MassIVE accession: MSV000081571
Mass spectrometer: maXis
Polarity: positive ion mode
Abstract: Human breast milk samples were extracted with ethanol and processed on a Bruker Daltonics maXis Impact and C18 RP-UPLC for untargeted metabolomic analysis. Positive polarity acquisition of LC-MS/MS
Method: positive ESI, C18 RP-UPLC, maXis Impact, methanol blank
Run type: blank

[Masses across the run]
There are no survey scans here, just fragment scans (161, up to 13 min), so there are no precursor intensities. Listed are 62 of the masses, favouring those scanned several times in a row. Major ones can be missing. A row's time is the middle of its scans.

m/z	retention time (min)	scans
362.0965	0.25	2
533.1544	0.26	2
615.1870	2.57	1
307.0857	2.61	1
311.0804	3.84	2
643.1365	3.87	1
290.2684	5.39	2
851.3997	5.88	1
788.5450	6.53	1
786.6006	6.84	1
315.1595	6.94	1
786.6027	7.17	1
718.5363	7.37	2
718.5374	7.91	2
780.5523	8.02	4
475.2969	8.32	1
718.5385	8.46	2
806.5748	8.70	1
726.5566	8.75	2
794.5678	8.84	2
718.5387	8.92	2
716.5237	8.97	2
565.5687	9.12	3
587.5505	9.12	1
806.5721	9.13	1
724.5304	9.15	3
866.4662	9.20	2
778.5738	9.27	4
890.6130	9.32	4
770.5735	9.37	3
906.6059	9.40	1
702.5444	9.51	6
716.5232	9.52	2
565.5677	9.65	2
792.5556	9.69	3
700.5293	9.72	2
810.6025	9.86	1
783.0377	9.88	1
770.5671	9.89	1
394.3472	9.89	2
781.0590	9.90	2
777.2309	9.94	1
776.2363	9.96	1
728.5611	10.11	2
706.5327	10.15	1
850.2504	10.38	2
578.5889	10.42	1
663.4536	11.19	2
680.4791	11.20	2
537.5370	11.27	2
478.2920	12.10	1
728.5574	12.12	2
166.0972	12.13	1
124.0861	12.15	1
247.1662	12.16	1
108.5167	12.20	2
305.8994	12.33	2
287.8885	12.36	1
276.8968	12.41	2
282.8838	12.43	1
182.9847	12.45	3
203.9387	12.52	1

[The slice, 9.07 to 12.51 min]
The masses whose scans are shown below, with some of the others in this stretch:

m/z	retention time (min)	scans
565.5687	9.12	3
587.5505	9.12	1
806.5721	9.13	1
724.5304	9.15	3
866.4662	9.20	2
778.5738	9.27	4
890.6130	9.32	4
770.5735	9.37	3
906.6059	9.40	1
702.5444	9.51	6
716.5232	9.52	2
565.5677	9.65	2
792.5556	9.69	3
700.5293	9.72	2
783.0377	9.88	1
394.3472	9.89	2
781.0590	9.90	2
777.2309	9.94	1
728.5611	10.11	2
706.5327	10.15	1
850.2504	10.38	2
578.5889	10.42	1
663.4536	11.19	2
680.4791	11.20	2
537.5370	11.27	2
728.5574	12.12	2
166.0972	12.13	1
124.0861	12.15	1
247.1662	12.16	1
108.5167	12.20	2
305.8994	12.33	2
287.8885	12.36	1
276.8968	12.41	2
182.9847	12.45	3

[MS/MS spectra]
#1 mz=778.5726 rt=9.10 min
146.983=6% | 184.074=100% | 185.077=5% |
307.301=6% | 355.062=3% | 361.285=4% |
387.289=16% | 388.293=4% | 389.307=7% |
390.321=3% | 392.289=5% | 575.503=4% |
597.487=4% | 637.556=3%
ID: Tentative composition C45H81NO7P+.
Peaks: 387.289 = C25H39O3+

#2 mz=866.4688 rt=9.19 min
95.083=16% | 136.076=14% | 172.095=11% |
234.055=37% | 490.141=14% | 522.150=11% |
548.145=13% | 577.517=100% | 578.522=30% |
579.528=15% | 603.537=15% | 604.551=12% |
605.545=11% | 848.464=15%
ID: Small ions: 136.076 C8H10NO+.

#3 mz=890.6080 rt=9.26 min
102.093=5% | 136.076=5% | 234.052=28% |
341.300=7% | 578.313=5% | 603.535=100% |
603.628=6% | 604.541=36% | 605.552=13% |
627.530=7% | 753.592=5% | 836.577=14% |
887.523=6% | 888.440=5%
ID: Neutral losses: 3 H2O to 836.577. Small ions: 136.076 C8H10NO+.

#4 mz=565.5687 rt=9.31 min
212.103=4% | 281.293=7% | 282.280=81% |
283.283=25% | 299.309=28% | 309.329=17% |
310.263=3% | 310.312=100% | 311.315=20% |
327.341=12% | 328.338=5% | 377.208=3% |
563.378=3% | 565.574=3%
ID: Tentatively N-[2-(hexadecanoylamino)ethyl]octadecanamide, CCCCCCCCCCCCCCCCCC(=O)NCCNC(=O)CCCCCCCCCCCCCCC or a related isomer (C36H72N2O2, [M+H]+). A better scan would help confirm this.
Peaks: 282.280 = C18H36NO+; 310.312 = C20H40NO+

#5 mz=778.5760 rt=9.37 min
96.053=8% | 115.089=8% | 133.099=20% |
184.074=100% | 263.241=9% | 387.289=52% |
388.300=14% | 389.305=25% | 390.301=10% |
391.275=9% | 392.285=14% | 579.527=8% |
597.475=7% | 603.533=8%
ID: Tentative composition C45H81NO7P+.
Peaks: 387.289 = C25H39O3+; 388.300 = C28H38N+; 389.305 = C25H41O3+; 390.301 = C24H40NO3+; 603.533 = C39H71O4+

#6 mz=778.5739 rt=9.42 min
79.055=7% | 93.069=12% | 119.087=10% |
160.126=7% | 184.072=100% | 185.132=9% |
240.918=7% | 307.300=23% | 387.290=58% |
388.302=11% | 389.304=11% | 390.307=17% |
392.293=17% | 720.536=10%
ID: Tentative composition C45H81NO7P+. Likely class: Glycerophospholipids.
Peaks: 79.055 = C6H7+; 93.069 = C7H9+; 185.132 = C14H17+; 307.300 = C21H39O+; 387.290 = C25H39O3+; 388.302 = C28H38N+; 389.304 = C25H41O3+; 720.536 = C42H75NO6P+ (loss of C3H6O)

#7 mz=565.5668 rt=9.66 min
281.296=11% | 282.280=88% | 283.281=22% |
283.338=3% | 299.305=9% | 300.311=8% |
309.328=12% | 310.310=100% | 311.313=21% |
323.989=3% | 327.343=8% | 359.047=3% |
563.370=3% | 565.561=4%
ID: [M+H]+ of C36H72N2O2; probably N-[2-(hexadecanoylamino)ethyl]octadecanamide, CCCCCCCCCCCCCCCCCC(=O)NCCNC(=O)CCCCCCCCCCCCCCC or a near isomer. Likely class: Fatty Acyls. A better scan would help confirm this.
Peaks: 281.296 = C18H37N2+; 282.280 = C18H36NO+; 299.305 = C18H39N2O+; 310.310 = C20H40NO+; 565.561 = precursor

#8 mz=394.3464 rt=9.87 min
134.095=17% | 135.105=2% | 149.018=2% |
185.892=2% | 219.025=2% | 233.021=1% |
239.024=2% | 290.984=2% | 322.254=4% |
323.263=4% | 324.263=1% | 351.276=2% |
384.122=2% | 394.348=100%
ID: Composition C28H44N+; not identified further. A better scan would help confirm this.

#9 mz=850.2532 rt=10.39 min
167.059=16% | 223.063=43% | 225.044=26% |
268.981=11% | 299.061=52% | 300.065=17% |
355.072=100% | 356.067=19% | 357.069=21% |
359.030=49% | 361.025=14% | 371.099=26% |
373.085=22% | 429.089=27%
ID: Reads as siloxane background ion.

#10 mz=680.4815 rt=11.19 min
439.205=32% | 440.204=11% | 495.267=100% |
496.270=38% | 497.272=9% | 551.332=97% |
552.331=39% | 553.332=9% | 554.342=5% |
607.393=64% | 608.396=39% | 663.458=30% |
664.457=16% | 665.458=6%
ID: Likely Tris(2,4-di-tert-butylphenyl)phosphate, CC(C)(C)c1ccc(OP(=O)(Oc2ccc(C(C)(C)C)cc2C(C)(C)C)Oc2ccc(C(C)(C)C)cc2C(C)(C)C)c(C(C)(C)C)c1 (C42H63O4P, [M+NH4]+). Likely class: Organic phosphoric acids and derivatives.
Peaks: 439.205 = C26H32O4P+; 495.267 = C30H40O4P+; 554.342 = C33H49NO4P+; 607.393 = C38H56O4P+ (loss of C4H11N); 608.396 = C38H57O4P+•
Chance of each structure for C42H63O4P [M+NH4]+: Tris(2,4-di-tert-butylphenyl)phosphate, CC(C)(C)c1ccc(OP(=O)(Oc2ccc(C(C)(C)C)cc2C(C)(C)C)Oc2ccc(C(C)(C)C)cc2C(C)(C)C)c(C(C)(C)C)c1: 0.80; none of these: 0.20

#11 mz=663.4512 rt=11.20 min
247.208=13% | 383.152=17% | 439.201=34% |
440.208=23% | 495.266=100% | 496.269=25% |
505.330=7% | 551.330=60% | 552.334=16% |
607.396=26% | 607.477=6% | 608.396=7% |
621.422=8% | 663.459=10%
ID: Appears at about the same time as scan 10, and together they fit one molecule, C42H63O4P, as [M+NH4]+ there and [M+H]+ here. Likely Tris(2,4-di-tert-butylphenyl)phosphate, CC(C)(C)c1ccc(OP(=O)(Oc2ccc(C(C)(C)C)cc2C(C)(C)C)Oc2ccc(C(C)(C)C)cc2C(C)(C)C)c(C(C)(C)C)c1 (C42H63O4P, [M+H]+). Likely class: Organic phosphoric acids and derivatives.
Peaks: 439.201 = C26H32O4P+; 495.266 = C30H40O4P+; 551.330 = C34H48O4P+; 663.459 = precursor
Chance of each structure for C42H63O4P [M+H]+: Tris(2,4-di-tert-butylphenyl)phosphate, CC(C)(C)c1ccc(OP(=O)(Oc2ccc(C(C)(C)C)cc2C(C)(C)C)Oc2ccc(C(C)(C)C)cc2C(C)(C)C)c(C(C)(C)C)c1: 0.80; none of these: 0.20

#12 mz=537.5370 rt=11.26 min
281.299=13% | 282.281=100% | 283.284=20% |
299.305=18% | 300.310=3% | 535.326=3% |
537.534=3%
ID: Composition C34H69N2O2+; not identified further. A better scan would help confirm this.

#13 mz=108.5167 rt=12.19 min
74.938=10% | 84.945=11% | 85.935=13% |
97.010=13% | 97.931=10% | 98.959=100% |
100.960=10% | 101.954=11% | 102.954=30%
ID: Reads as inorganic or metal-containing ion.

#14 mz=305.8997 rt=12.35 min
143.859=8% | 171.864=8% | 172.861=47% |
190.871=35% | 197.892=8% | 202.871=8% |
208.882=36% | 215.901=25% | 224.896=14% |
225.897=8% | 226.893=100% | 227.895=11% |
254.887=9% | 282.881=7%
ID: Reads as inorganic or metal-containing ion.

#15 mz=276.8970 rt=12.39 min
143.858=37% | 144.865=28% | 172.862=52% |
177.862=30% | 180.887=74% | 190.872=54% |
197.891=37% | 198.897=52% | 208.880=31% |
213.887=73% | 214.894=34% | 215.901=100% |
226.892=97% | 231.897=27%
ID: Reads as inorganic or metal-containing ion.

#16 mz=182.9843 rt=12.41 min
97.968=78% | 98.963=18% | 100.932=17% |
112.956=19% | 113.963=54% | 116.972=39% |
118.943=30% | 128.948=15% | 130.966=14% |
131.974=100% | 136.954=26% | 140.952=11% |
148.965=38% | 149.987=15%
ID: Reads as inorganic or metal-containing ion.

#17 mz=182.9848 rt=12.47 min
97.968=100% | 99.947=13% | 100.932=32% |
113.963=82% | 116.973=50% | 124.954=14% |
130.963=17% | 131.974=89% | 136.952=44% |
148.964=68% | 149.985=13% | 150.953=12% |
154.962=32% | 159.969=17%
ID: Reads as inorganic or metal-containing ion.

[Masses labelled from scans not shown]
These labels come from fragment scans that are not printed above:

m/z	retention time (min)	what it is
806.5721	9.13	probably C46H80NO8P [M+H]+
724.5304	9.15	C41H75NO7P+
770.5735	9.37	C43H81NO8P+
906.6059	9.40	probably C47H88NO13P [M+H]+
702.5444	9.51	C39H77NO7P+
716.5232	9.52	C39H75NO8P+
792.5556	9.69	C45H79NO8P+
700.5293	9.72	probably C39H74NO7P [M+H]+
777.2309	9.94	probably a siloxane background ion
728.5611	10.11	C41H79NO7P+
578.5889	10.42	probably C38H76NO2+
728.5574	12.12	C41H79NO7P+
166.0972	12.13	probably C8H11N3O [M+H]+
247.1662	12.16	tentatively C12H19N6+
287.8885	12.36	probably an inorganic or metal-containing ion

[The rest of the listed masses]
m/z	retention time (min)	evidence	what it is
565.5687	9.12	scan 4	tentatively N-[2-(hexadecanoylamino)ethyl]octadecanamide or an isomer, C36H72N2O2 [M+H]+, usually a lab contaminant
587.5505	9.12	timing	probably [M+Na]+ of the molecule that gives 565.5687 (tentatively N-[2-(hexadecanoylamino)ethyl]octadecanamide or an isomer), usually a lab contaminant
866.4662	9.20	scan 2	unknown
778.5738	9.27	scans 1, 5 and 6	tentatively C45H81NO7P+
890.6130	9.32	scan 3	unknown
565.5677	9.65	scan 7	likely N-[2-(hexadecanoylamino)ethyl]octadecanamide or an isomer, C36H72N2O2 [M+H]+, usually a lab contaminant
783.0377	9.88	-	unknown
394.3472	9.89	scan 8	probably C28H44N+
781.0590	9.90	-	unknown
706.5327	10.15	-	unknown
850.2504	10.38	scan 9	probably a siloxane background ion
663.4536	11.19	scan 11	likely Tris(2,4-di-tert-butylphenyl)phosphate, C42H63O4P [M+H]+, usually a lab contaminant
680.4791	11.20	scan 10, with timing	probably [M+NH4]+ of the molecule that gives 663.4536 (likely Tris(2,4-di-tert-butylphenyl)phosphate), usually a lab contaminant
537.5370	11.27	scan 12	probably C34H69N2O2+
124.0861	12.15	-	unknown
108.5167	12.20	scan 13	probably an inorganic or metal-containing ion
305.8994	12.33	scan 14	probably an inorganic or metal-containing ion
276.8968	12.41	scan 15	probably an inorganic or metal-containing ion
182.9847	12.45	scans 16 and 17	probably an inorganic or metal-containing ion

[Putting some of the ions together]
- At 9.12 min, 2 masses probably come from one molecule, tentatively N-[2-(hexadecanoylamino)ethyl]octadecanamide or an isomer (C36H72N2O2), usually a lab contaminant: 565.5687 [M+H]+ and 587.5505 [M+Na]+.
- At 11.19 min, 2 masses probably come from one molecule, likely Tris(2,4-di-tert-butylphenyl)phosphate (C42H63O4P), usually a lab contaminant: 663.4536 [M+H]+ and 680.4791 [M+NH4]+.